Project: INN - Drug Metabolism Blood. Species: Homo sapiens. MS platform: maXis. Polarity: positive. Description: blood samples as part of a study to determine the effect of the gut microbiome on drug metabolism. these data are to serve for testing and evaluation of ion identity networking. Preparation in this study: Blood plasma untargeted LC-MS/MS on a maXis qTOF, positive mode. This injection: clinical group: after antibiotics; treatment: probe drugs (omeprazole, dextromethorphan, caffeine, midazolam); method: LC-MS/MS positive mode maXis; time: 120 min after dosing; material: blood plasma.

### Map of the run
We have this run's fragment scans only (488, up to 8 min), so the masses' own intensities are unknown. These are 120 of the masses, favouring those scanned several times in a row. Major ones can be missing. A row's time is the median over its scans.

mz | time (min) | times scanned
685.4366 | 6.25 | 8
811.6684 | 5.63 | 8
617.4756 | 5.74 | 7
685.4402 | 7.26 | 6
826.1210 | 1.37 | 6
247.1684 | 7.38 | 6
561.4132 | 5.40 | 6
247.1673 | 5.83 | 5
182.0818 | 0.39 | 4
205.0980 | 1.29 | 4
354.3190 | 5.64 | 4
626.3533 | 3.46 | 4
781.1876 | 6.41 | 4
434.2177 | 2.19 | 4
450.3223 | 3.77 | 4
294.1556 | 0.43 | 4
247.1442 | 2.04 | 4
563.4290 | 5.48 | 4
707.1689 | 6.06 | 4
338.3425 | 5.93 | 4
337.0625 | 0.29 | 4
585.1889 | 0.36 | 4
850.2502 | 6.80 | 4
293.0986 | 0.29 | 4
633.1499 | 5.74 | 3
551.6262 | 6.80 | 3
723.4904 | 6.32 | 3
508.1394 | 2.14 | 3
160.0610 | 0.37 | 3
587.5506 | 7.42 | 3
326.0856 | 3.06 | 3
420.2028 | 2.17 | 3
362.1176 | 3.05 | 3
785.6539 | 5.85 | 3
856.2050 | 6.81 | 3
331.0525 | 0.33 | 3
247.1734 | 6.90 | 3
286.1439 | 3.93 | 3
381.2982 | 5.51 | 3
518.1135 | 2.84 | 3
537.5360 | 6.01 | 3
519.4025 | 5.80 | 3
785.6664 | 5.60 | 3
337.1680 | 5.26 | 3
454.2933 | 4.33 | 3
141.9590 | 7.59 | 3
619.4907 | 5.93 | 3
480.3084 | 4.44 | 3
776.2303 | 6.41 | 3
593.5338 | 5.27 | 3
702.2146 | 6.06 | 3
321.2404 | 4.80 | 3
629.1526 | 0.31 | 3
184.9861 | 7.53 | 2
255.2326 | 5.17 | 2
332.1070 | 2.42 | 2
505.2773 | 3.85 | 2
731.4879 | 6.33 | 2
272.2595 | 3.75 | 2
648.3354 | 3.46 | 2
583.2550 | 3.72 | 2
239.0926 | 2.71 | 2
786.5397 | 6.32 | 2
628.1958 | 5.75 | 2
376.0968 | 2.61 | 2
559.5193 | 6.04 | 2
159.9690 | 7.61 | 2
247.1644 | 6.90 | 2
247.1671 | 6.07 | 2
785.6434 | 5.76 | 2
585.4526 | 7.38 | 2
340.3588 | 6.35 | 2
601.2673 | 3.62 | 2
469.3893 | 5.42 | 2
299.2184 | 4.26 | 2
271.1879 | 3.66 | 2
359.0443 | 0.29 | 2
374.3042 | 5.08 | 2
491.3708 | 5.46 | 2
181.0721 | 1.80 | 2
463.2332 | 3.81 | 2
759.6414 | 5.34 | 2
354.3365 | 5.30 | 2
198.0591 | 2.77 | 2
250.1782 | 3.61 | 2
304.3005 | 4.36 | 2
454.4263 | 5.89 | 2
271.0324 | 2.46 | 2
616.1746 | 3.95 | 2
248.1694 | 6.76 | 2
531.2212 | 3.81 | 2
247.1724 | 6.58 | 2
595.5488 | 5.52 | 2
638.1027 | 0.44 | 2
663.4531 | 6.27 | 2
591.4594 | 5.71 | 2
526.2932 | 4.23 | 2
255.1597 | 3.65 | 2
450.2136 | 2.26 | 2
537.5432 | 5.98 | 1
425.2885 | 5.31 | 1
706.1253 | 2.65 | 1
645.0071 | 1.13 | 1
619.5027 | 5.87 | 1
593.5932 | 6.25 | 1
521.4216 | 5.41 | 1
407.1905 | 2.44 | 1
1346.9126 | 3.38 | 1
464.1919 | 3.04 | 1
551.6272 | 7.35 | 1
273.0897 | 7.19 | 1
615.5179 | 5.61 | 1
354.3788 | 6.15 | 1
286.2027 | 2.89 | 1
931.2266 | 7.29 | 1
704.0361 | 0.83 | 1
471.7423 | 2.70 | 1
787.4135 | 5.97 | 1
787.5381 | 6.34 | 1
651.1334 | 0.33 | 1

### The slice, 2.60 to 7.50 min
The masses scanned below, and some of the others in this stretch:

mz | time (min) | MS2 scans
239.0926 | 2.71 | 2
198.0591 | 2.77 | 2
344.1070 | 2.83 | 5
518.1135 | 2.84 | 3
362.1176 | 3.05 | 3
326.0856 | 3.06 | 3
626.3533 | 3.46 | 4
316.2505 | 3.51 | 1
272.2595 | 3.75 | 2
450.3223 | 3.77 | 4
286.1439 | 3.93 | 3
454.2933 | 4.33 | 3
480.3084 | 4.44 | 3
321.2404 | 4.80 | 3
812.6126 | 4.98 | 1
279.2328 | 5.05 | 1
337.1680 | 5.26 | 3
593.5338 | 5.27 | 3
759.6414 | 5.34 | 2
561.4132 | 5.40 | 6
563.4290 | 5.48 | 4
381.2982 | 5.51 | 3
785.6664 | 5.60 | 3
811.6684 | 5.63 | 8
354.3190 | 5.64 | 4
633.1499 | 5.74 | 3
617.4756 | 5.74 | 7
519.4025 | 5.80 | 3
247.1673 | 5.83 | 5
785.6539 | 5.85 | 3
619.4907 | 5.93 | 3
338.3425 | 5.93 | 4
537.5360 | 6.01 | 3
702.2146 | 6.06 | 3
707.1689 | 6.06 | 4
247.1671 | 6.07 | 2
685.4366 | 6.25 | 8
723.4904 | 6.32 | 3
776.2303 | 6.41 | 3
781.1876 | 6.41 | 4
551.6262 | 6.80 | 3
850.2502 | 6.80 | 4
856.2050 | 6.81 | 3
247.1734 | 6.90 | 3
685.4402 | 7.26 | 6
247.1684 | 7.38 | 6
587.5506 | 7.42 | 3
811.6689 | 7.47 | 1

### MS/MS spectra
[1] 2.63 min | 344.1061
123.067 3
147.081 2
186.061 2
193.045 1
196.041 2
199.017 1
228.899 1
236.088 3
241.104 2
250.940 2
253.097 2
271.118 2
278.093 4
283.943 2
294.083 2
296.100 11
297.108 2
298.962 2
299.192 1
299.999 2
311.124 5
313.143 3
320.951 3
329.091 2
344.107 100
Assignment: Mass differences fit CH4S to 296.100. Formula candidates: C15H17F3N3OS+, score 0.68. The first would be C15H16F3N3OS as [M+H]+. Under C15H17F3N3OS+: fragment formulas: 294.083 C14H11F3N3O+, 199.017 C5H6F3N2OS+, 196.041 C7H9F3NS+, 147.081 C10H11O+.

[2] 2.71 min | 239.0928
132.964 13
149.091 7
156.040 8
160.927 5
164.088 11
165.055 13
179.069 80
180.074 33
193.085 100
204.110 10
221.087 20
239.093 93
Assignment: C12H15O5+; most likely C12H14O5 as [M+H]+. No structure assigned. A better scan would help confirm this. Estimated probability 0.89.
Possible structures for C12H14O5 [M+H]+ (probability):
3-carboxy-4-methyl-5-propylene-2-furanpropanoic acid, CC=Cc1oc(CCC(=O)O)c(C(=O)O)c1C: 19%
3,4-dimethyl-5-carboxyethyl-2-furanacrylic acid, Cc1c(C=CC(=O)O)oc(CCC(=O)O)c1C: 4%
something else: 77%
Peaks:
239.093 = precursor
193.085 = C11H13O3+
179.069 = C10H11O3+
165.055 = C9H9O3+

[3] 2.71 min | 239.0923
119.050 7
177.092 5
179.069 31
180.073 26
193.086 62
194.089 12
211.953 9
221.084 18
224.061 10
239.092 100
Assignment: C12H15O5+; most likely C12H14O5 as [M+H]+. No structure assigned. Estimated probability 0.95.
Possible structures for C12H14O5 [M+H]+ (probability):
3-carboxy-4-methyl-5-propylene-2-furanpropanoic acid, CC=Cc1oc(CCC(=O)O)c(C(=O)O)c1C: 35%
3,4-dimethyl-5-carboxyethyl-2-furanacrylic acid, Cc1c(C=CC(=O)O)oc(CCC(=O)O)c1C: 14%
CC1=CC(=O)C(CC(=O)O)(CC(=O)O)C(C)=C1: 4%
CC1=CC=C(C)C(CC(=O)O)(CC(=O)O)C1=O: 3%
something else: 44%
Peaks:
239.092 = precursor
193.086 = C11H13O3+
179.069 = C10H11O3+
177.092 = C11H13O2+
119.050 = C8H7O+

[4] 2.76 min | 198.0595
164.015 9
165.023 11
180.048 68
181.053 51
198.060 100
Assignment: C9H12NO2S+; most likely C9H11NO2S as [M+H]+. No structure assigned. Estimated probability 0.82.
Peaks:
198.060 = precursor
180.048 = C9H10NOS+
164.015 = C8H6NOS+

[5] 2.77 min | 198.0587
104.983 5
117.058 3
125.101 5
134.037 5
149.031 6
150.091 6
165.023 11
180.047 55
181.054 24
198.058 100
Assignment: Ion formula C9H12NO2S+; adduct and structure open. Estimated probability 1.00.
Peaks:
198.058 = precursor
180.047 = C9H10NOS+
150.091 = C9H12NO+

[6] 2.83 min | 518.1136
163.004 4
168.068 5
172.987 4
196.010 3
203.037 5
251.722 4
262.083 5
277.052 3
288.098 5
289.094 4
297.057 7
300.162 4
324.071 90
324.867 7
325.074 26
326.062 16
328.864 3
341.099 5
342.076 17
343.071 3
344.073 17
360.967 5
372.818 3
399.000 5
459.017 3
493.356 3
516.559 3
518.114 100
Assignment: Tentatively 1-hydroxymidazolam beta-glucuronide, O=C(O)C1OC(OCc2ncc3n2-c2ccc(Cl)cc2C(c2ccccc2F)=NC3)C(O)C(O)C1O or a related isomer (C24H21ClFN3O7, [M+H]+). Estimated probability 0.62. Likely class: Benzodiazepines.
Peaks:
518.114 = precursor
324.071 = C18H12ClFN3+

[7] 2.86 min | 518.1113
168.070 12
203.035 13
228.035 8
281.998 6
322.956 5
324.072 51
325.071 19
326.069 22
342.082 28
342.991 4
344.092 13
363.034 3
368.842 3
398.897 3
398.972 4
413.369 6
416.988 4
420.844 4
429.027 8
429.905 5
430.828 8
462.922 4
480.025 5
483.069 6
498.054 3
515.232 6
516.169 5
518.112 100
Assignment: C24H22ClFN3O7+; most likely C24H21ClFN3O7 as [M+H]+. No structure assigned. Estimated probability 0.77. Likely class: Benzodiazepines.
Possible structures for C24H21ClFN3O7 [M+H]+ (probability):
1-hydroxymidazolam beta-glucuronide, O=C(O)C1OC(OCc2ncc3n2-c2ccc(Cl)cc2C(c2ccccc2F)=NC3)C(O)C(O)C1O: 39%
4-hydroxymidazolam beta-glucuronide, Cc1ncc2n1-c1ccc(Cl)cc1C(c1ccccc1F)=NC2OC1OC(C(=O)O)C(O)C(O)C1O: 20%
O=C(O)C1OC(OCc2cnc3n2-c2ccc(Cl)cc2C(c2ccccc2F)=NC3)C(O)C(O)C1O: 10%
something else: 31%
Peaks:
518.112 = precursor
429.027 = C20H11ClFN2O6+
363.034 = C16H12ClN2O6+
342.082 = C18H14ClFN3O+
228.035 = C9H8ClFN3O+
168.070 = C5H12ClFN3+

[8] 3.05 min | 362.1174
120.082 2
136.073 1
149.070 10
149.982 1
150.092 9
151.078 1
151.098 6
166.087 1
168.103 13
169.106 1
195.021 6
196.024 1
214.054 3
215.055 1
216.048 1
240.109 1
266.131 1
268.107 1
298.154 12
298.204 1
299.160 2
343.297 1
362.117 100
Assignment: Formula C17H19N3O4S, ion [M+H]+. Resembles Omeprazole sulfone (COc1ccc2[nH]c(S(=O)(=O)Cc3ncc(C)c(OC)c3C)nc2c1) but not peak for peak; possibly an isomer.
Peaks:
362.117 = precursor
298.154 = C17H20N3O2+
214.054 = C9H12NO3S+
168.103 = C9H14NO2+
166.087 = C9H12NO2+
150.092 = C9H12NO+
149.070 = C8H9N2O+
120.082 = C8H10N+

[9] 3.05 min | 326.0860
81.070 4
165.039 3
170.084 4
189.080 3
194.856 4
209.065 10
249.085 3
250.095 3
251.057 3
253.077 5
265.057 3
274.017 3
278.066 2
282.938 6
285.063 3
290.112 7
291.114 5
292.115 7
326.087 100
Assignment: [M+H]+ of C18H13ClFN3; best candidate, uncertain: Midazolam, Cc1ncc2n1-c1ccc(Cl)cc1C(c1ccccc1F)=NC2.

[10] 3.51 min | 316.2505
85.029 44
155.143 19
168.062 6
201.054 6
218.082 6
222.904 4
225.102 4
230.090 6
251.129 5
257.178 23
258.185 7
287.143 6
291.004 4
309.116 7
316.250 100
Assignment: Ion formula C17H34NO4+; adduct and structure open. Estimated probability 0.97. Likely class: Fatty Acyls.
Peaks:
316.250 = precursor
257.178 = C14H25O4+
155.143 = C10H19O+
85.029 = C4H5O2+

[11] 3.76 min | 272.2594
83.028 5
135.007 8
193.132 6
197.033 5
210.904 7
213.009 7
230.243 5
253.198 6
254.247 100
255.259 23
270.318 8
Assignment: Ion formula C16H34NO2+; adduct and structure open. Estimated probability 0.91.
Possible structures for C16H33NO2 [M+H]+ (probability):
3-dehydrohexadecasphinganine, CCCCCCCCCCCCCC(=O)C(N)CO: 17%
something else: 83%
Peaks:
254.247 = C16H32NO+

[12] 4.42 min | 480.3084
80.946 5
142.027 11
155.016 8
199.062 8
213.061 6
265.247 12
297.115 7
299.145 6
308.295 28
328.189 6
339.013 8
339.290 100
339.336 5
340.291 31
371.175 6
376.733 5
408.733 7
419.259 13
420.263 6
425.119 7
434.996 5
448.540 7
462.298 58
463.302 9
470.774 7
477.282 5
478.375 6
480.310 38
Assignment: Level 3: LPE 18:1 | C23H46NO7P | [M+H]+.
Peaks:
480.310 = precursor
462.298 = C23H45NO6P+
419.259 = C21H40O6P+
339.290 = C21H39O3+
328.189 = C13H31NO6P+
308.295 = C20H38NO+

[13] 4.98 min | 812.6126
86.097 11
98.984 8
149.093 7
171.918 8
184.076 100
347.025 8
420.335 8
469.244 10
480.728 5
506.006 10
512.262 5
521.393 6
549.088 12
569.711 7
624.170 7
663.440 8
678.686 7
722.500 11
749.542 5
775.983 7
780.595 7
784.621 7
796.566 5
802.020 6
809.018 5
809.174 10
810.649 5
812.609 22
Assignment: Level 3: PC 38:3 | C46H86NO8P | [M+H]+.
Peaks:
812.609 = precursor
784.621 = C45H87NO7P+
780.595 = C45H83NO7P+
749.542 = C44H78O7P+
98.984 = H4O4P+
86.097 = C5H12N+

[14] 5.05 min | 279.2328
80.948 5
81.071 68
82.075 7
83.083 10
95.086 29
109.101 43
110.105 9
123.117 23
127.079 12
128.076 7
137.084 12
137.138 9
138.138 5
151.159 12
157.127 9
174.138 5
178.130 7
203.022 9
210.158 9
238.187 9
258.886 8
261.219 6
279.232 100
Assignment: Ion formula C18H31O2+; adduct and structure open. Estimated probability 0.96.
Peaks:
279.232 = precursor
261.219 = C18H29O+
123.117 = C9H15+
109.101 = C8H13+
95.086 = C7H11+
81.071 = C6H9+

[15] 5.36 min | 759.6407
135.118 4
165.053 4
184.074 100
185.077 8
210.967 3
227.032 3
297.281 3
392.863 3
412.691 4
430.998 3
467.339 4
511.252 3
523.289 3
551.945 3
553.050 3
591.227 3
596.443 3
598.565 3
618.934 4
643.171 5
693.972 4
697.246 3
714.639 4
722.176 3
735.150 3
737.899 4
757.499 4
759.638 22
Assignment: Fragments are those of a sphingomyelin. Mass fits SM 38:1;O2, C43H87N2O6P, as [M+H]+.
Peaks:
759.638 = precursor
135.118 = C10H15+

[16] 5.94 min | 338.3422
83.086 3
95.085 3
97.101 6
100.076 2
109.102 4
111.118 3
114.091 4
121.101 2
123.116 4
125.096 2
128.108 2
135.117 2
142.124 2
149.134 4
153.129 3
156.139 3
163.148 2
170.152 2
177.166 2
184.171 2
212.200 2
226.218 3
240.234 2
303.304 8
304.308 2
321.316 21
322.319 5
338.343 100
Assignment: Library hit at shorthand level: FA 22:1 amide | C22H43NO | [M+H]+. The chain is known only by its carbons and double bonds. Class: fatty acid amide.
Peaks:
338.343 = precursor
321.316 = C22H41O+
303.304 = C22H39+
240.234 = C15H30NO+
226.218 = C14H28NO+
212.200 = C13H26NO+
184.171 = C11H22NO+
177.166 = C13H21+
170.152 = C10H20NO+
163.148 = C12H19+
156.139 = C9H18NO+
153.129 = C10H17O+
149.134 = C11H17+
142.124 = C8H16NO+
135.117 = C10H15+
128.108 = C7H14NO+
125.096 = C8H13O+
123.116 = C9H15+
121.101 = C9H13+
114.091 = C6H12NO+
111.118 = C8H15+
109.102 = C8H13+
100.076 = C5H10NO+
97.101 = C7H13+
95.085 = C7H11+
83.086 = C6H11+

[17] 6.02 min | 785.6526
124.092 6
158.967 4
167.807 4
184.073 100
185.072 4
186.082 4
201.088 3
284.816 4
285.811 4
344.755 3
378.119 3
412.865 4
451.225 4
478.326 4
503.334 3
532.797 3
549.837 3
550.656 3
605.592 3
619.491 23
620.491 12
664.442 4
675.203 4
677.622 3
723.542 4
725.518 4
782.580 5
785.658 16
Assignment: Level 3: SM 40:2;O2 | C45H89N2O6P | [M+H]+.
Peaks:
785.658 = precursor
184.073 = C5H15NO4P+

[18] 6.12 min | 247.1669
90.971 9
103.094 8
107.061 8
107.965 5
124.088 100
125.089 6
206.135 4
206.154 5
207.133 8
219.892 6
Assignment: Ion formula C12H19N6+; adduct and structure open. Estimated probability 0.99.
Peaks:
207.133 = C9H15N6+
124.088 = C6H10N3+
107.061 = C6H7N2+

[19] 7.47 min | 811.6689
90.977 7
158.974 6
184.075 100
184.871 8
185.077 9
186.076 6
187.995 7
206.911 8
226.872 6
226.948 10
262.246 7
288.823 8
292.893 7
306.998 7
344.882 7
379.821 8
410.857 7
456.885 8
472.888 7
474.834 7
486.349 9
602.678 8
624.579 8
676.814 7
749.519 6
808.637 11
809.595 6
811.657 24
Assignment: SM 42:3;O2, C47H91N2O6P, [M+H]+; sphingomyelin by its class-specific fragments.

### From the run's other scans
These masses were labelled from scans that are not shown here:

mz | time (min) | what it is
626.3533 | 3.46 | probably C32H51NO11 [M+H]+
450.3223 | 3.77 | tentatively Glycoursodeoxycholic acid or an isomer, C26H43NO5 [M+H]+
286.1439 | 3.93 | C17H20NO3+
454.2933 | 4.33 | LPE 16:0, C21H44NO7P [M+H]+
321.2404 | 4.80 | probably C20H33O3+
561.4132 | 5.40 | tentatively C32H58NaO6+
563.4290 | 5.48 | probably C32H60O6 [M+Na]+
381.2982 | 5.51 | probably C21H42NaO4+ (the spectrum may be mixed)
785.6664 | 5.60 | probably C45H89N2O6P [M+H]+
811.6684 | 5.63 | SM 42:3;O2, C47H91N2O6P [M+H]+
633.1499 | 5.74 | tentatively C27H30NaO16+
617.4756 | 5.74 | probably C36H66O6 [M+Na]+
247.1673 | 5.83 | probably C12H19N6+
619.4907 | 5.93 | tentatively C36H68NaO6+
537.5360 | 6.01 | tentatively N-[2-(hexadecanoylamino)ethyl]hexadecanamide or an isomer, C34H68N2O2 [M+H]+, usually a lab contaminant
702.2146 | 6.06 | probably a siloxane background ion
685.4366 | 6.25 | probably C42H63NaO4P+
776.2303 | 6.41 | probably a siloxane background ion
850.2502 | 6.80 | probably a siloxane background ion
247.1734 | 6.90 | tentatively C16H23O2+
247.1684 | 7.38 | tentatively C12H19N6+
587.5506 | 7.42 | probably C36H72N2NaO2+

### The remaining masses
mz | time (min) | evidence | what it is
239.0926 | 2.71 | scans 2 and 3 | probably C12H14O5 [M+H]+
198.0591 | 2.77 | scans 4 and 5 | probably C9H11NO2S [M+H]+
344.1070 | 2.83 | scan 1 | unknown
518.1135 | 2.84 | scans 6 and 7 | tentatively 1-hydroxymidazolam beta-glucuronide or an isomer, C24H21ClFN3O7 [M+H]+
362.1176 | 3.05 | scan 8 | tentatively Omeprazole sulfone or an isomer, C17H19N3O4S [M+H]+
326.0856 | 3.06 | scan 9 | tentatively Midazolam, C18H13ClFN3 [M+H]+
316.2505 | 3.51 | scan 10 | C17H34NO4+
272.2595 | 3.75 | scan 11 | C16H34NO2+
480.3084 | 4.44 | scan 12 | LPE 18:1, C23H46NO7P [M+H]+
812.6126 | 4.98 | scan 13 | PC 38:3, C46H86NO8P [M+H]+
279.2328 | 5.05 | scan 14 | C18H31O2+
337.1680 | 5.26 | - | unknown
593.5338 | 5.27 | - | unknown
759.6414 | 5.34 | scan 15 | SM 38:1;O2, C43H87N2O6P [M+H]+
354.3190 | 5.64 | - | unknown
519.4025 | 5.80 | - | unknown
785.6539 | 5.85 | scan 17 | SM 40:2;O2, C45H89N2O6P [M+H]+
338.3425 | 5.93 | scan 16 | putatively FA 22:1 amide, C22H43NO [M+H]+, usually a lab contaminant
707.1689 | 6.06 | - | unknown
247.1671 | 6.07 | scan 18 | C12H19N6+
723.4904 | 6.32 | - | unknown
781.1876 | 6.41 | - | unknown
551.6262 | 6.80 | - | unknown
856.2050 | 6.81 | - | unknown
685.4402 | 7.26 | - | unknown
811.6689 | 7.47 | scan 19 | SM 42:3;O2, C47H91N2O6P [M+H]+